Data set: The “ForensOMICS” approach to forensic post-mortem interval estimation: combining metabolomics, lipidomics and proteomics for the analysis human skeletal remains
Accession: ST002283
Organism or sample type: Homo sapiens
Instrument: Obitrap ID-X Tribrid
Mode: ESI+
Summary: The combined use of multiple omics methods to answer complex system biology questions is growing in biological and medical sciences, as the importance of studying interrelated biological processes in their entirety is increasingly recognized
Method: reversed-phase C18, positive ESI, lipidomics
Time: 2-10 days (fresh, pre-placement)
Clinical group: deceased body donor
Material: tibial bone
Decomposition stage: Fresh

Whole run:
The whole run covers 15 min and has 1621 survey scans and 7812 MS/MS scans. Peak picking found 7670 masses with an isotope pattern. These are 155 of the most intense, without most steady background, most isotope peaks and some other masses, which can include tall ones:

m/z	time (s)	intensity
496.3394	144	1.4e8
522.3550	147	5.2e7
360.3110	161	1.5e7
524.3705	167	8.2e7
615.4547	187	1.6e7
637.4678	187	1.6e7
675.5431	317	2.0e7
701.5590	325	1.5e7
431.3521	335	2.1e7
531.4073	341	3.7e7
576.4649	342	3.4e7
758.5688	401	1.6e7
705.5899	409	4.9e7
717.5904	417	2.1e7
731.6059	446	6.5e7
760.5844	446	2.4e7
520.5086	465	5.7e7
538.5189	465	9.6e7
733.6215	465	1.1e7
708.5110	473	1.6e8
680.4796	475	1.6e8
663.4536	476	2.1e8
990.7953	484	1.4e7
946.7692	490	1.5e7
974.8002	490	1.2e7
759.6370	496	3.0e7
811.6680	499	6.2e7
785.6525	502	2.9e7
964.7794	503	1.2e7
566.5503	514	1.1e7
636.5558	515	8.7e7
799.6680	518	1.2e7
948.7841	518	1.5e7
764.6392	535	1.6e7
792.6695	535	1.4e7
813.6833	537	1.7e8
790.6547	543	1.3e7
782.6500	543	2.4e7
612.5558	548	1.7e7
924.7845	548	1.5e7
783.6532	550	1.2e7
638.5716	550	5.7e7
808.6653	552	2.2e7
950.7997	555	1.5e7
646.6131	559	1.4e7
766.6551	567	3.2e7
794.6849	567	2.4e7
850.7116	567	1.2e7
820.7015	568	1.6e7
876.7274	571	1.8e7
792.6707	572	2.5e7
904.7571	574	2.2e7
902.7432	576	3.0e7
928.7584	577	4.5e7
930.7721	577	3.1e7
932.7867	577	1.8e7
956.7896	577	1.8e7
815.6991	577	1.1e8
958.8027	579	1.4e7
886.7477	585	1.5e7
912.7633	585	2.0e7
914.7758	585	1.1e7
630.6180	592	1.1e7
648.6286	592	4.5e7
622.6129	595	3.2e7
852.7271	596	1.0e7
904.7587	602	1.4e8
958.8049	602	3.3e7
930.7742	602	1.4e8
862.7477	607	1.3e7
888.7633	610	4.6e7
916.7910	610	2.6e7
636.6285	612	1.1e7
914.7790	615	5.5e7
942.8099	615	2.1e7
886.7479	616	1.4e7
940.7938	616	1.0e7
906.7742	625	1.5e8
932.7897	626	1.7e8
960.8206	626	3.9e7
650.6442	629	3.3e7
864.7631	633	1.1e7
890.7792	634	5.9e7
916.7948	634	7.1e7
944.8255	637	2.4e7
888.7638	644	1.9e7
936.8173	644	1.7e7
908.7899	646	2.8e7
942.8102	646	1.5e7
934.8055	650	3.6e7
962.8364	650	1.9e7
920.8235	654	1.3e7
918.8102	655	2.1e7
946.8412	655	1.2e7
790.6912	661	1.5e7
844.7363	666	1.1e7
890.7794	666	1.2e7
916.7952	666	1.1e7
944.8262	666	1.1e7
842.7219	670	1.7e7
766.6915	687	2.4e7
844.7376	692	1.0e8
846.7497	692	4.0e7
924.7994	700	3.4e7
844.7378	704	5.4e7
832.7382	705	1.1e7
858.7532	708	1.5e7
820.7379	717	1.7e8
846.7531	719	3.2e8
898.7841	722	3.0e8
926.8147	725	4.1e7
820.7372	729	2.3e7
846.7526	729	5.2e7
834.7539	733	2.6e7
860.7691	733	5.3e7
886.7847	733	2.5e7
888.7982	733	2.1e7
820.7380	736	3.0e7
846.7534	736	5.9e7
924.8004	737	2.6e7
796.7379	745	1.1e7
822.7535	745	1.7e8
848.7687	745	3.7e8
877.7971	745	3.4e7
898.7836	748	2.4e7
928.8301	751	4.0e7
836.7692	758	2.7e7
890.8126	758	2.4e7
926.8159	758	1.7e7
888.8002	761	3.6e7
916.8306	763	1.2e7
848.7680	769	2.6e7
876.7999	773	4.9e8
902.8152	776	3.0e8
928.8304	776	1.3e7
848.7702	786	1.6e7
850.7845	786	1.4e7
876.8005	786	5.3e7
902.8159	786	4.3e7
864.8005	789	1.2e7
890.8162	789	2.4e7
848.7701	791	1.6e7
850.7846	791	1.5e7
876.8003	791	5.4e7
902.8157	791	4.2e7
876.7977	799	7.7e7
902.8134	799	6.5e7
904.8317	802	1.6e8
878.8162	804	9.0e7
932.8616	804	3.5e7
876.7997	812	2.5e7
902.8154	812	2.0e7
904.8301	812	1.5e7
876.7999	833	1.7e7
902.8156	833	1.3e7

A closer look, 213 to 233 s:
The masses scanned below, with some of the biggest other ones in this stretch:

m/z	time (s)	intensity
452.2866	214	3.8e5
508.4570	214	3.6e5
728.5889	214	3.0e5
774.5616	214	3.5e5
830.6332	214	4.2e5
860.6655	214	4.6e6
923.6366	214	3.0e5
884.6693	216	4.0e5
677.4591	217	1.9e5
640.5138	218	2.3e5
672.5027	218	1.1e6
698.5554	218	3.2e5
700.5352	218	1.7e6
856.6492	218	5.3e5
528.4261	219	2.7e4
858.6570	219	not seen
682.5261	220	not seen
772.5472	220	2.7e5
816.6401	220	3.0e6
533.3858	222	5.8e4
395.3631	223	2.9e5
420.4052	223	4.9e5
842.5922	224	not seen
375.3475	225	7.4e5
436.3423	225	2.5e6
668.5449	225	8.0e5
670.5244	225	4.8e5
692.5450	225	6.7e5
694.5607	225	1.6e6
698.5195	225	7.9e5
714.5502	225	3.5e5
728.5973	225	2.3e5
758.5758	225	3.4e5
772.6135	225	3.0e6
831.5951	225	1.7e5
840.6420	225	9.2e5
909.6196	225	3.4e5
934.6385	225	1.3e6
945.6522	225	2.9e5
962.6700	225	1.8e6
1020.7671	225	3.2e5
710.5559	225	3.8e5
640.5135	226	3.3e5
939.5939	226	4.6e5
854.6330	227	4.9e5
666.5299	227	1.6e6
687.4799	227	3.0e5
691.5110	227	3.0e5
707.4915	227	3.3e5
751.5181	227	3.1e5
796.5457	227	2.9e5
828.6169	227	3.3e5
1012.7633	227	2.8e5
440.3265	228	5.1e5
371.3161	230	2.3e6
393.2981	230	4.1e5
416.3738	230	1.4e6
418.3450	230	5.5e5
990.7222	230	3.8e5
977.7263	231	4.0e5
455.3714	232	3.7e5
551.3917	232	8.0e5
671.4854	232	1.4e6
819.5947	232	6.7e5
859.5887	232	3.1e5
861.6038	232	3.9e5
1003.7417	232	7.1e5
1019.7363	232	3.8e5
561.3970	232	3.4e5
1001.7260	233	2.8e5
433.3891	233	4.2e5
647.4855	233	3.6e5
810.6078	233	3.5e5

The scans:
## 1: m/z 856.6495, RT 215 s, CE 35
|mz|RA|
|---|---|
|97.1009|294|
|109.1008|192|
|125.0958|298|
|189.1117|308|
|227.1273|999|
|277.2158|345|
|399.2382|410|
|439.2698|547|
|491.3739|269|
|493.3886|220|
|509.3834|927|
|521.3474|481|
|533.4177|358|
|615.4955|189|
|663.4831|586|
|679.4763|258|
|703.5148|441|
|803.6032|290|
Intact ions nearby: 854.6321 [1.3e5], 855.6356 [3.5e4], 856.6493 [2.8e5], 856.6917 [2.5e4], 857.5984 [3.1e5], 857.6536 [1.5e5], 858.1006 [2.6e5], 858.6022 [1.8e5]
Ion formula probably C48H90NO11+.
Fragment ions: 97.1009 = C7H13+; 109.1008 = C8H13+; 125.0958 = C8H13O+; 189.1117 = C9H17O4+; 227.1273 = C12H19O4+; 277.2158 = C18H29O2+; 399.2382 = C21H35O7+; 439.2698 = C27H37NO4+•; 493.3886 = C30H53O5+; 509.3834 = C30H53O6+; 533.4177 = C33H57O5+; 803.6032 = C48H83O9+ (loss of 2 H2O + NH3)

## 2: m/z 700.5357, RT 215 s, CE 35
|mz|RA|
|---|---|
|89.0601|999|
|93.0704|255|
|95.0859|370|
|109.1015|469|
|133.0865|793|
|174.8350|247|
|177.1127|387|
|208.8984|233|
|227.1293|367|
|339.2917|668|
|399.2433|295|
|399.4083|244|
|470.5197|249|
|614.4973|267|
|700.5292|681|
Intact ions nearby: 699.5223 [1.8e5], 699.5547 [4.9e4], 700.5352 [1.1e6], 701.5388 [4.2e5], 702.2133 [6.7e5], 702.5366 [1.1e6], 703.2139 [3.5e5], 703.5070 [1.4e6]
Small ions: 109.1015 C8H13+, 95.0859 C7H11+.

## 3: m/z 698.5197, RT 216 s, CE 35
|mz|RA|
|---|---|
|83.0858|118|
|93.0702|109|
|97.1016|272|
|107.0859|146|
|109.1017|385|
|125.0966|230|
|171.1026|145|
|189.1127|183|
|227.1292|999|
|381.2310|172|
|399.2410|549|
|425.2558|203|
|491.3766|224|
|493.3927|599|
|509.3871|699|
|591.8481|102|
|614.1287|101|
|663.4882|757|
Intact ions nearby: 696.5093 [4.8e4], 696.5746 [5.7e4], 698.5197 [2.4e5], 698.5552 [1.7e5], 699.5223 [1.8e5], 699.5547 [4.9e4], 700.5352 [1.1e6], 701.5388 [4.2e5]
Ion formula probably C39H72NO9+.

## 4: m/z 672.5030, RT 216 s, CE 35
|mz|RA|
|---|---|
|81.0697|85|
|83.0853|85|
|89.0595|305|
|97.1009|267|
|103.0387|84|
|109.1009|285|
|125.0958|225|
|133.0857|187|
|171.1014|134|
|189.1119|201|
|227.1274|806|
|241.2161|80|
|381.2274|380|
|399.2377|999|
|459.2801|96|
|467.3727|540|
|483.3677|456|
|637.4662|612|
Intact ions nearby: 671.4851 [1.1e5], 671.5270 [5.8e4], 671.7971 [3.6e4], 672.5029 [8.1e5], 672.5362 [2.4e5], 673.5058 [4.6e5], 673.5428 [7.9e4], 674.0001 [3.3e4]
Ion formula probably C37H70NO9+.
Fragment ions: 81.0697 = C6H9+; 83.0853 = C6H11+; 97.1009 = C7H13+; 103.0387 = C4H7O3+; 109.1009 = C8H13+; 125.0958 = C8H13O+; 171.1014 = C9H15O3+; 189.1119 = C9H17O4+; 227.1274 = C12H19O4+; 241.2161 = C15H29O2+; 399.2377 = C21H35O7+; 467.3727 = C28H51O5+; 483.3677 = C28H51O6+; 637.4662 = C37H65O8+ (loss of H2O + NH3)

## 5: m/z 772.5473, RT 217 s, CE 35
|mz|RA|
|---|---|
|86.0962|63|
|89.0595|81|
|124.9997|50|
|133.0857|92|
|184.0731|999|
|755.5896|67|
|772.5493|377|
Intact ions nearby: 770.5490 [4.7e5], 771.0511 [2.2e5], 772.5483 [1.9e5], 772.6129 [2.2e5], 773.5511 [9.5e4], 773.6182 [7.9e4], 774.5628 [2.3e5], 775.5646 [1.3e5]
Likely the lipid PC 34:3;O (C42H78NO9P, [M+H]+). This scan alone may not settle the call. The spectrum may be mixed.
Fragment ions: 86.0962 = C5H12N+; 124.9997 = C2H6O4P+; 184.0731 = C5H15NO4P+; 772.5493 = precursor

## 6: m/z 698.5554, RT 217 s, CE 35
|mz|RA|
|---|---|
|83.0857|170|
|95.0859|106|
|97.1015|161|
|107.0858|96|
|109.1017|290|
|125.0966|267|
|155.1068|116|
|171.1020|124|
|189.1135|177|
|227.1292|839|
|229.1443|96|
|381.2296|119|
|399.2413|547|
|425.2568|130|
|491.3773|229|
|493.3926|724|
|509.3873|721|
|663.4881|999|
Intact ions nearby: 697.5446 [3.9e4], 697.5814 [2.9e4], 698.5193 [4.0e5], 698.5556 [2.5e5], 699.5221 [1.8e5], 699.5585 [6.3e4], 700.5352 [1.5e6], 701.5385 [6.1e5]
Small ions: 155.1068 C9H15O2+, 107.0858 C8H11+, 97.1015 C7H13+, 95.0859 C7H11+, 83.0857 C6H11+. The spectrum may be mixed.

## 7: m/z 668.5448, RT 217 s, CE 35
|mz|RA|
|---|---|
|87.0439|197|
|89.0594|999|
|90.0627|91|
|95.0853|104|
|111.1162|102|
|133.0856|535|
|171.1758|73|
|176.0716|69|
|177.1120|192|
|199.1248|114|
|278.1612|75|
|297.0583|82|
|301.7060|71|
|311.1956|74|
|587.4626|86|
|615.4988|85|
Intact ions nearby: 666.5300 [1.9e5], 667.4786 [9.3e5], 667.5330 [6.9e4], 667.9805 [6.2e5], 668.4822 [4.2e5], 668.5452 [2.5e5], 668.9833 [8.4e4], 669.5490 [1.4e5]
Ion formula probably C39H74NO7+. The spectrum may be mixed.
Fragment ions: 87.0439 = C4H7O2+; 95.0853 = C7H11+; 111.1162 = C8H15+; 615.4988 = C39H67O5+ (loss of 2 H2O + NH3)

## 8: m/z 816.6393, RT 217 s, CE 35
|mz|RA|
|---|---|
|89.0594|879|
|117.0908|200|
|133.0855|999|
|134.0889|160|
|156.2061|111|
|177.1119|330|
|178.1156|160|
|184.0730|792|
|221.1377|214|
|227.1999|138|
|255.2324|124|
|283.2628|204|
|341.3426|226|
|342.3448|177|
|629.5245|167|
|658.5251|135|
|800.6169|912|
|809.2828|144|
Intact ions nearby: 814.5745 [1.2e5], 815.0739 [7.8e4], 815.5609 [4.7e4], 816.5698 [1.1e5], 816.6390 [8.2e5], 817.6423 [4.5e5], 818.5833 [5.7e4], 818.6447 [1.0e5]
Small ions: 133.0855 C6H13O3+, 117.0908 C6H13O2+, 89.0594 C4H9O2+.

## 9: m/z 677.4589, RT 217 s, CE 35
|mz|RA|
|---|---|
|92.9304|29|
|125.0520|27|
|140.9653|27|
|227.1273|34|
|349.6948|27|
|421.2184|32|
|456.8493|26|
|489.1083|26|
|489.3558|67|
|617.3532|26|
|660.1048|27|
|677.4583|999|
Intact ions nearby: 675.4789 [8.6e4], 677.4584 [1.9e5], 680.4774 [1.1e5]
Ion formula probably C37H66NaO9+. Another ion of the same compound would help confirm this.

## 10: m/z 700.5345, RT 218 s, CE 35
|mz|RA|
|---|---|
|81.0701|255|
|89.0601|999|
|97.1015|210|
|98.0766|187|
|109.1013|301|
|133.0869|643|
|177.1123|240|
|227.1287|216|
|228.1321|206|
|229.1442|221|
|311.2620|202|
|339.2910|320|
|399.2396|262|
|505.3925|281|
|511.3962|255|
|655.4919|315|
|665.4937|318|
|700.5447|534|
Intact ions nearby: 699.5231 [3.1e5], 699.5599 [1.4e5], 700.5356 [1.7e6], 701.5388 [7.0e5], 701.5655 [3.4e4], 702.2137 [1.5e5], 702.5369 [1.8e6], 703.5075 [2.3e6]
Small ions: 109.1013 C8H13+, 97.1015 C7H13+, 81.0701 C6H9+.

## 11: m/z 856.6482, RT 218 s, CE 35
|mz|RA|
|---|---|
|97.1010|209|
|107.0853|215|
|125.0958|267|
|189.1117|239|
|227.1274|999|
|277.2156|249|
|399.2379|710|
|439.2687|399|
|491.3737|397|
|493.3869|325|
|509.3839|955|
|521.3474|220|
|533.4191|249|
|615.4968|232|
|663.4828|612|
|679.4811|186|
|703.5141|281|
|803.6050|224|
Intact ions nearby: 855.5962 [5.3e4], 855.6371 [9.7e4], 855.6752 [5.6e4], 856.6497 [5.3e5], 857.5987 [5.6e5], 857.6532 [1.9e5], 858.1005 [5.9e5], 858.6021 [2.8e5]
Ion formula probably C48H90NO11+.
Fragment ions: 97.1010 = C7H13+; 107.0853 = C8H11+; 125.0958 = C8H13O+; 189.1117 = C9H17O4+; 227.1274 = C12H19O4+; 277.2156 = C18H29O2+; 399.2379 = C21H35O7+; 439.2687 = C24H39O7+; 491.3737 = C30H51O5+; 493.3869 = C30H53O5+; 509.3839 = C30H53O6+; 533.4191 = C33H57O5+

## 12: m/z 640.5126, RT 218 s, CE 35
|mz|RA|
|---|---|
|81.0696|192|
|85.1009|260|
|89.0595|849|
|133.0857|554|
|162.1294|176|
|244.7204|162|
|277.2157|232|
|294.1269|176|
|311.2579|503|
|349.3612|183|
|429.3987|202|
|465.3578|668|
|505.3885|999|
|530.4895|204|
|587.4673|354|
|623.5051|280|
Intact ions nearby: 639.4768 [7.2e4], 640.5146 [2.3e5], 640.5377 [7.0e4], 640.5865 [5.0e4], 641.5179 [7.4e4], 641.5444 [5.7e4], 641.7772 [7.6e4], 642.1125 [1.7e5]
Likely formula C37H66O7 ([M+NH4]+, ion C37H70NO7+). This scan alone may not settle the call.
Fragment ions: 81.0696 = C6H9+; 85.1009 = C6H13+; 277.2157 = C18H29O2+; 311.2579 = C19H35O3+; 465.3578 = C28H49O5+; 587.4673 = C37H63O5+ (loss of 2 H2O + NH3)

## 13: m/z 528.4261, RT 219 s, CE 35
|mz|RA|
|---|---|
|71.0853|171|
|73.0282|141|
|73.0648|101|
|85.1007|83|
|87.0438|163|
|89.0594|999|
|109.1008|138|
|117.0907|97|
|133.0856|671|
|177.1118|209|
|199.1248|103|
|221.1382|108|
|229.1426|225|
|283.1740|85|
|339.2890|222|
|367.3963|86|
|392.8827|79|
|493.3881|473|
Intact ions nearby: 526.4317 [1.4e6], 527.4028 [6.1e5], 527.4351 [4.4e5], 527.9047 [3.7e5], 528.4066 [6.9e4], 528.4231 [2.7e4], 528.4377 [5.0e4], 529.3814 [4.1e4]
Mass differences fit H2O + NH3 to 493.3881. Small ions: 133.0856 C6H13O3+, 117.0907 C6H13O2+, 109.1008 C8H13+, 89.0594 C4H9O2+, 87.0438 C4H7O2+, 85.1007 C6H13+, 73.0648 C4H9O+, 73.0282 C3H5O2+, 71.0853 C5H11+. The spectrum may be mixed.

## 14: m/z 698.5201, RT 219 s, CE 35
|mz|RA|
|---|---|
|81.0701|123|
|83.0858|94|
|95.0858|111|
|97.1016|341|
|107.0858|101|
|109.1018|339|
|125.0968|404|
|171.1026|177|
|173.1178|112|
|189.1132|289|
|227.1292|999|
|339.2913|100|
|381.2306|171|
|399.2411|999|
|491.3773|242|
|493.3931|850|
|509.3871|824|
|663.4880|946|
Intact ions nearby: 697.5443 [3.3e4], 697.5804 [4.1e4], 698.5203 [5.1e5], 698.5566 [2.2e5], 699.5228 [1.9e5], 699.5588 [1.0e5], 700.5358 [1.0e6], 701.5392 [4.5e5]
Ion formula probably C39H72NO9+.

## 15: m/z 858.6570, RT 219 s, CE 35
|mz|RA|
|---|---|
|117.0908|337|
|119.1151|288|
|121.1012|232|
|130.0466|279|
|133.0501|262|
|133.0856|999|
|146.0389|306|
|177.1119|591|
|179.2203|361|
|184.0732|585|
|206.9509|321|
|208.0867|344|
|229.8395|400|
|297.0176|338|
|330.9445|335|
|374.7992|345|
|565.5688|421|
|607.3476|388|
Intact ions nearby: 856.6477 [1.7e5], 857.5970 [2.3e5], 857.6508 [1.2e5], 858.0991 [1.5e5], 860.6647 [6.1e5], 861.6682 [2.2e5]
Small ions: 133.0856 C6H13O3+, 121.1012 C9H13+, 117.0908 C6H13O2+.

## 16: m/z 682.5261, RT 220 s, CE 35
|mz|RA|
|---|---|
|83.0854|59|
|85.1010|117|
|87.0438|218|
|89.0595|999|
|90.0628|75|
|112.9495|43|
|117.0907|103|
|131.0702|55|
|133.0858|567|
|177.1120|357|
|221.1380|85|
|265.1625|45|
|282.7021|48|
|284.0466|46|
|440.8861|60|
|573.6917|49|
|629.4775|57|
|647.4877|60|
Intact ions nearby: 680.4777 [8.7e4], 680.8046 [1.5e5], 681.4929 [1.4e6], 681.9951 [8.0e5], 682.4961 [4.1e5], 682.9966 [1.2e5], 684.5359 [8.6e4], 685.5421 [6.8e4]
Small ions: 133.0858 C6H13O3+, 131.0702 C6H11O3+, 117.0907 C6H13O2+, 89.0595 C4H9O2+, 87.0438 C4H7O2+, 85.1010 C6H13+, 83.0854 C6H11+. Ranked ion formulas (unconfirmed): C39H72NO8+, score 0.40.

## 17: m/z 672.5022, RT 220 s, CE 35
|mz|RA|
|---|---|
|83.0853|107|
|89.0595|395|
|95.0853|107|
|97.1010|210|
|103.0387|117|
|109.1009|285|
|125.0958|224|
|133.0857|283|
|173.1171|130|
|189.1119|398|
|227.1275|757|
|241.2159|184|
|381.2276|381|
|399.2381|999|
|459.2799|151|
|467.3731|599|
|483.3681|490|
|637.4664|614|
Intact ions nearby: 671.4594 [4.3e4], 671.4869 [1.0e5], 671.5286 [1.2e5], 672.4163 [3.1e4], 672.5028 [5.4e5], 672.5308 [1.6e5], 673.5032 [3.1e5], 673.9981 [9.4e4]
Ion formula probably C37H70NO9+.
Fragment ions: 83.0853 = C6H11+; 95.0853 = C7H11+; 97.1010 = C7H13+; 103.0387 = C4H7O3+; 109.1009 = C8H13+; 125.0958 = C8H13O+; 173.1171 = C9H17O3+; 189.1119 = C9H17O4+; 227.1275 = C12H19O4+; 241.2159 = C15H29O2+; 399.2381 = C21H35O7+; 459.2799 = C23H41NO8+•; 467.3731 = C28H51O5+; 483.3681 = C28H51O6+; 637.4664 = C37H65O8+ (loss of H2O + NH3)

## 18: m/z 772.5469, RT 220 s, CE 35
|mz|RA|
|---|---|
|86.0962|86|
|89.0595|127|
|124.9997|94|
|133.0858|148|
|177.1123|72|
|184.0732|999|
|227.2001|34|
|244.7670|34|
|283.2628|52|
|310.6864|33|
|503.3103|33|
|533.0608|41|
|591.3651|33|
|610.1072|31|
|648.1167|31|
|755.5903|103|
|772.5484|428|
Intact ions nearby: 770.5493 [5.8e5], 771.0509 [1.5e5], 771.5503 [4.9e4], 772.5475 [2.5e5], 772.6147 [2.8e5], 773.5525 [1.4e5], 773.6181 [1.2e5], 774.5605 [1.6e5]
Likely the lipid PC 34:3;O (C42H78NO9P, [M+H]+). This scan alone may not settle the call. The spectrum may be mixed.
Fragment ions: 86.0962 = C5H12N+; 124.9997 = C2H6O4P+; 184.0732 = C5H15NO4P+; 283.2628 = C18H35O2+; 772.5484 = precursor

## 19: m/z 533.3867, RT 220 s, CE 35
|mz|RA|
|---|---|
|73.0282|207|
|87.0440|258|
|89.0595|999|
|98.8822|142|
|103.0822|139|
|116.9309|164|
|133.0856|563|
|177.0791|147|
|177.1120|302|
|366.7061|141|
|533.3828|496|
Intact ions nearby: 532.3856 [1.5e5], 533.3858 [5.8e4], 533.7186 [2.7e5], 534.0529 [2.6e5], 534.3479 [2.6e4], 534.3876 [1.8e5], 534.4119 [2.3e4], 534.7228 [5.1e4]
Small ions: 133.0856 C6H13O3+, 89.0595 C4H9O2+, 87.0440 C4H7O2+, 73.0282 C3H5O2+. The spectrum may be mixed.

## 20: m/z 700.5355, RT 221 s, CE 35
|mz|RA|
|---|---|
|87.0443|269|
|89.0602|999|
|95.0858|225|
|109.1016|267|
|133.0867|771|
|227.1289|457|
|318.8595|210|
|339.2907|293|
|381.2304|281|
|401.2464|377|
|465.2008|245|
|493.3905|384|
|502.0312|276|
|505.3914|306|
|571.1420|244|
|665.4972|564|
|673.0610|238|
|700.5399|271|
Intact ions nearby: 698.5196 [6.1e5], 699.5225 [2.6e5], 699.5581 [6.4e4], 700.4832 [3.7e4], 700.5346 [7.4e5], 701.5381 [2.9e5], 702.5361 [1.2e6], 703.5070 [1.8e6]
Mass differences fit H2O + NH3 to 665.4972. Small ions: 95.0858 C7H11+, 87.0443 C4H7O2+.

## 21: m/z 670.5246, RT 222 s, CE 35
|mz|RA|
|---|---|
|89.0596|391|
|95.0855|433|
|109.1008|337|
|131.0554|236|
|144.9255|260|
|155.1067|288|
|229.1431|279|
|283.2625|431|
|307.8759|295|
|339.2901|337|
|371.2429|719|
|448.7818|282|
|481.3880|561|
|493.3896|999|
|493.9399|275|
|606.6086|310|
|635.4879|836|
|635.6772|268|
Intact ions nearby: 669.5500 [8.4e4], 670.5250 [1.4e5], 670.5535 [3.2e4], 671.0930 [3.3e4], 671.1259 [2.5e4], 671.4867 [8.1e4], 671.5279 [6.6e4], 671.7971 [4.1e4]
Ion formula probably C38H72NO8+.
Fragment ions: 95.0855 = C7H11+; 109.1008 = C8H13+; 155.1067 = C9H15O2+; 229.1431 = C12H21O4+; 283.2625 = C18H35O2+; 339.2901 = C24H37N+•; 371.2429 = C20H35O6+; 481.3880 = C29H53O5+; 635.4879 = C38H67O7+ (loss of H2O + NH3)

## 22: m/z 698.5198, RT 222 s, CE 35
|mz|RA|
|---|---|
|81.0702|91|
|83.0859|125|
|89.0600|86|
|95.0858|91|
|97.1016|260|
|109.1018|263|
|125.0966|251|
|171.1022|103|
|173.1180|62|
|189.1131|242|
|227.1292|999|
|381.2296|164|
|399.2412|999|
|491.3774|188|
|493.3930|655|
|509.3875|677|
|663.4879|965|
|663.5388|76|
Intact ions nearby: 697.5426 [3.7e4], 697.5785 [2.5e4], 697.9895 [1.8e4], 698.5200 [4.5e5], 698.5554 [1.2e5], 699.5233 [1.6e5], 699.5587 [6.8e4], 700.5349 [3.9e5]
Ion formula probably C39H72NO9+.

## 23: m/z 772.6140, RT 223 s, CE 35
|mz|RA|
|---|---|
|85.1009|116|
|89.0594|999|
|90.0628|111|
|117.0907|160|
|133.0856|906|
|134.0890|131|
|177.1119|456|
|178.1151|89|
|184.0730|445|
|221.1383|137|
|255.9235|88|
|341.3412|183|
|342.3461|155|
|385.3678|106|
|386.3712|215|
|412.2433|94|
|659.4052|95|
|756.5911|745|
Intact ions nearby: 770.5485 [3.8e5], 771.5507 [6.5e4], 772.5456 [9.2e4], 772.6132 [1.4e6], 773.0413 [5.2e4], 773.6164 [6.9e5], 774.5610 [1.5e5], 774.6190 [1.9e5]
Small ions: 133.0856 C6H13O3+, 117.0907 C6H13O2+, 89.0594 C4H9O2+, 85.1009 C6H13+.

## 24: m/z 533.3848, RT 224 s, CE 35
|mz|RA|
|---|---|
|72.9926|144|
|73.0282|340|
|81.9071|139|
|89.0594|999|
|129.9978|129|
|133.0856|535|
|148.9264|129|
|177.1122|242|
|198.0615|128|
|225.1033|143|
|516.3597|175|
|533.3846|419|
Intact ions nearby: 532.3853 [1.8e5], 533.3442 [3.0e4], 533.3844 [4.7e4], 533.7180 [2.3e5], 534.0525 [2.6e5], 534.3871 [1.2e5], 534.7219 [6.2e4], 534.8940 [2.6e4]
Small ions: 133.0856 C6H13O3+, 89.0594 C4H9O2+, 73.0282 C3H5O2+. The spectrum may be mixed.

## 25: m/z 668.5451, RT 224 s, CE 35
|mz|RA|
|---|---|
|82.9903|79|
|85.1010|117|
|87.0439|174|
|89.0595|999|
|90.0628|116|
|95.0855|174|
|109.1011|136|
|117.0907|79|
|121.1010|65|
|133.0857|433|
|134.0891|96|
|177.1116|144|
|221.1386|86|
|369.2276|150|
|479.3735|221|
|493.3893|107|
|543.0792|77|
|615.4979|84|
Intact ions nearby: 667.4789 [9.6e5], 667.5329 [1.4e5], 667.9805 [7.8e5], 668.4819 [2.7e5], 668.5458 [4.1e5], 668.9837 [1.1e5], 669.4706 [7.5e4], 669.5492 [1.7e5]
Ion formula probably C39H74NO7+. The spectrum may be mixed.
Fragment ions: 85.1010 = C6H13+; 87.0439 = C4H7O2+; 95.0855 = C7H11+; 109.1011 = C8H13+; 117.0907 = C6H13O2+; 121.1010 = C9H13+; 369.2276 = C20H33O6+; 479.3735 = C29H51O5+; 493.3893 = C30H53O5+; 615.4979 = C39H67O5+ (loss of 2 H2O + NH3)

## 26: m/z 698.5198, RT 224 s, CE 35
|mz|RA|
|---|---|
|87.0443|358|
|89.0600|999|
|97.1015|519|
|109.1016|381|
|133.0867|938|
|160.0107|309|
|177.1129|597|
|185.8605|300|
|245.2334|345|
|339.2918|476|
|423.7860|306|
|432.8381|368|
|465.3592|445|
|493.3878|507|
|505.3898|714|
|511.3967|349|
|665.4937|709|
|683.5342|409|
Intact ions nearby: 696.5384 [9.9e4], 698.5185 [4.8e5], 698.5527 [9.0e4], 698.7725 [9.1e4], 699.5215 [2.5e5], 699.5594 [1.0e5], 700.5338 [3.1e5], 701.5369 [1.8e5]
Ion formula probably C39H72NO9+. This scan alone may not settle the call.

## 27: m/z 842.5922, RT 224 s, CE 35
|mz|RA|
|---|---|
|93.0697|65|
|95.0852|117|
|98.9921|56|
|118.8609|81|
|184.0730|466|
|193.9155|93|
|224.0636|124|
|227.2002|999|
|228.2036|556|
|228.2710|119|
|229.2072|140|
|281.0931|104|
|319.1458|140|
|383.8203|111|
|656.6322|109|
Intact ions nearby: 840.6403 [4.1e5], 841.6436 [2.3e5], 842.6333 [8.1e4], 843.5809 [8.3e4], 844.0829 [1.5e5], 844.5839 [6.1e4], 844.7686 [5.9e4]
Likely formula C46H84NO10P ([M+H]+, ion C46H85NO10P+). This scan alone may not settle the call.
Fragment ions: 93.0697 = C7H9+; 95.0852 = C7H11+; 184.0730 = C5H15NO4P+; 227.2002 = C14H27O2+; 281.0931 = C14H18O4P+; 319.1458 = C18H24O3P+; 656.6322 = C44H82NO2+

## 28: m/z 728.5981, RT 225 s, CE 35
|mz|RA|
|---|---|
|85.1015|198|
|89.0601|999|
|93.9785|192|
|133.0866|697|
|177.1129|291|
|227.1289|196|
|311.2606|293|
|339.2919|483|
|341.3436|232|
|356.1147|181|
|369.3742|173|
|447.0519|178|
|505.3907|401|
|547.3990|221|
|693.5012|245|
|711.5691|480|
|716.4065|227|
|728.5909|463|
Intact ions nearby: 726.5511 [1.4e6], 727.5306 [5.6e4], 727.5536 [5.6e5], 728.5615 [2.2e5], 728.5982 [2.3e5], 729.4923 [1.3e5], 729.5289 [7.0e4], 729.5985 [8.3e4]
Mass differences fit NH3 to 711.5691. Small ions: 85.1015 C6H13+.

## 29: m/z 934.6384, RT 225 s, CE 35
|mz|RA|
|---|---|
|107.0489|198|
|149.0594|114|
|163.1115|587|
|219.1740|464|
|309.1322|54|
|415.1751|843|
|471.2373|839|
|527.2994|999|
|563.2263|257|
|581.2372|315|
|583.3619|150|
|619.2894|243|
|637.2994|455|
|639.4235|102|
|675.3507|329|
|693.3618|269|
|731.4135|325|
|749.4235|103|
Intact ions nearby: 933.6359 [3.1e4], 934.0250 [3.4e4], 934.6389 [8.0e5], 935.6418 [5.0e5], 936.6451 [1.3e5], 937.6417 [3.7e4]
Tentatively CC(C)(C)c1cc(CCC(=O)OCC(CO)(COC(=O)CCc2cc(C(C)(C)C)c(O)c(C(C)(C)C)c2)COC(=O)CCc2cc(C(C)(C)C)c(O)c(C(C)(C)C)c2)cc(C(C)(C)C)c1O (C56H84O10, [M+NH4]+).
Possible structures for C56H84O10 [M+NH4]+ (probability): 0.53 CC(C)(C)c1cc(CCC(=O)OCC(CO)(COC(=O)CCc2cc(C(C)(C)C)c(O)c(C(C)(C)C)c2)COC(=O)CCc2cc(C(C)(C)C)c(O)c(C(C)(C)C)c2)cc(C(C)(C)C)c1O; 0.47 not listed
Fragment ions: 107.0489 = C7H7O+; 149.0594 = C9H9O2+; 163.1115 = C11H15O+; 219.1740 = C15H23O+; 309.1322 = C16H21O6+; 415.1751 = C23H27O7+; 471.2373 = C27H35O7+; 527.2994 = C31H43O7+; 581.2372 = C32H37O10+; 583.3619 = C35H51O7+; 637.2994 = C36H45O10+; 639.4235 = C39H59O7+; 693.3618 = C40H53O10+; 749.4235 = C44H61O10+

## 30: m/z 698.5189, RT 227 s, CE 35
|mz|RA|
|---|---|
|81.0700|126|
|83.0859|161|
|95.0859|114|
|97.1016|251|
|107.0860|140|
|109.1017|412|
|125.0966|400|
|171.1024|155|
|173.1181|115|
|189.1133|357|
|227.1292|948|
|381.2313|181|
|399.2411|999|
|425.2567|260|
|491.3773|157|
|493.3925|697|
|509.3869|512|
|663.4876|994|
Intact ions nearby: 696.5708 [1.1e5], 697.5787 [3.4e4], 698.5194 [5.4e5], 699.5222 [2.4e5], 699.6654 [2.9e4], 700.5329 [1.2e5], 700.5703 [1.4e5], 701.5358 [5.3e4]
Ion formula probably C39H72NO9+.

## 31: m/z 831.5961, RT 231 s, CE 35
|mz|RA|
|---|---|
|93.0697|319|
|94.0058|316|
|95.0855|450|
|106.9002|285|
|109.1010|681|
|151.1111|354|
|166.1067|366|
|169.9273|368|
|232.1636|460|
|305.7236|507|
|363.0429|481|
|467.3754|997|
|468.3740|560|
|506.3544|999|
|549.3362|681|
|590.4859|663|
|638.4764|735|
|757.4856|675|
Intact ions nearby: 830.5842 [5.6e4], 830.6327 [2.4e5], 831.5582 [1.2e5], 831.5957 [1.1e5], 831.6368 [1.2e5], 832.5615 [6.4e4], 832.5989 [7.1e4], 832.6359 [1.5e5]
Small ions: 151.1111 C10H15O+, 109.1010 C8H13+, 95.0855 C7H11+, 93.0697 C7H9+. The spectrum may be mixed.

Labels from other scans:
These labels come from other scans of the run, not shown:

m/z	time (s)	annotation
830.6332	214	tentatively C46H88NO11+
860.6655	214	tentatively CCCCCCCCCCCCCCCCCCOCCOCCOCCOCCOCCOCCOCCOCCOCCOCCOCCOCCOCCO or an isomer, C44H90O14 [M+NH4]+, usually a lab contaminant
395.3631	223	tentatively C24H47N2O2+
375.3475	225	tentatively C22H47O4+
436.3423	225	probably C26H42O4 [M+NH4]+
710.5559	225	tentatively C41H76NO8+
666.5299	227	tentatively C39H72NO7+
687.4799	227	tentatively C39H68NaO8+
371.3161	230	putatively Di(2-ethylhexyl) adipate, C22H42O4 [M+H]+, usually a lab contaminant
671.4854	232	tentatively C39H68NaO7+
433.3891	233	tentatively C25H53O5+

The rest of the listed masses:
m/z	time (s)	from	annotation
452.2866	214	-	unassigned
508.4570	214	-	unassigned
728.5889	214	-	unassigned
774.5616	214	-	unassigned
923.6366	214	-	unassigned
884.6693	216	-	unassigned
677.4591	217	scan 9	tentatively C37H66NaO9+
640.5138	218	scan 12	probably C37H66O7 [M+NH4]+
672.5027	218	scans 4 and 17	tentatively C37H70NO9+
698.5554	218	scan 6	unassigned
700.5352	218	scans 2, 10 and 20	unassigned
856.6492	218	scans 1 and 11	tentatively C48H90NO11+
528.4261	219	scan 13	unassigned
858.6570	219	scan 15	unassigned
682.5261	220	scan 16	unassigned
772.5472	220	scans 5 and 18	likely PC 34:3;O, C42H78NO9P [M+H]+ (the spectrum may be mixed)
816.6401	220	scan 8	unassigned
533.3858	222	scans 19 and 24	unassigned
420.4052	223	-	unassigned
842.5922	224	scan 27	probably C46H84NO10P [M+H]+ (not in the survey scan, so doubtful)
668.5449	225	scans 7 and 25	tentatively C39H74NO7+ (the spectrum may be mixed)
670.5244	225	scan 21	tentatively C38H72NO8+
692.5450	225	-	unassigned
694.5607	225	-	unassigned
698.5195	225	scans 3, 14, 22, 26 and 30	tentatively C39H72NO9+
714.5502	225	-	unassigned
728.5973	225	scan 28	unassigned
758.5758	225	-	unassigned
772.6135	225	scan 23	unassigned
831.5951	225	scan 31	unassigned
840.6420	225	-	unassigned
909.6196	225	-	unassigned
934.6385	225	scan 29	tentatively CC(C)(C)c1cc(CCC(=O)OCC(CO)(COC(=O)CCc2cc(C(C)(C)C)c(O)c(C(C)(C)C)c2)COC(=O)CCc2cc(C(C)(C)C)c(O)c(C(C)(C)C)c2)cc(C(C)(C)C)c1O, C56H84O10 [M+NH4]+, usually a lab contaminant
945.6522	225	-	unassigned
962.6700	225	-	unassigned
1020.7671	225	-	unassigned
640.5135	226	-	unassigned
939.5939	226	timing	probably [M+Na]+ of the molecule that gives 934.6385 (C56H84O10), usually a lab contaminant
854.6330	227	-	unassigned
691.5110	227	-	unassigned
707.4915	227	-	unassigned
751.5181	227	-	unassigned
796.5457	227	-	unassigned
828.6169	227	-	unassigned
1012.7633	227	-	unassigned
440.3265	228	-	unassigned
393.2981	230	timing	probably [M+Na]+ of the molecule that gives 371.3161 (putatively Di(2-ethylhexyl) adipate), usually a lab contaminant
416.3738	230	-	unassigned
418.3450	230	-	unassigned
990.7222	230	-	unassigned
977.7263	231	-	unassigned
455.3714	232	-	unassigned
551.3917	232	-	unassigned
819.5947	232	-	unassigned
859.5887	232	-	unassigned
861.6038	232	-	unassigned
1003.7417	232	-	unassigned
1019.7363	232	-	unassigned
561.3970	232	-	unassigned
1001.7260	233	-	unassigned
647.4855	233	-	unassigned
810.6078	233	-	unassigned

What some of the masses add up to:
- At 225 s, 2 masses probably come from one molecule, tentatively CC(C)(C)c1cc(CCC(=O)OCC(CO)(COC(=O)CCc2cc(C(C)(C)C)c(O)c(C(C)(C)C)c2)COC(=O)CCc2cc(C(C)(C)C)c(O)c(C(C)(C)C)c2)cc(C(C)(C)C)c1O (C56H84O10), usually a lab contaminant: 934.6385 [M+NH4]+ and 939.5939 [M+Na]+.
- At 230 s, 2 masses probably come from one molecule, putatively Di(2-ethylhexyl) adipate (C22H42O4), usually a lab contaminant: 371.3161 [M+H]+ and 393.2981 [M+Na]+.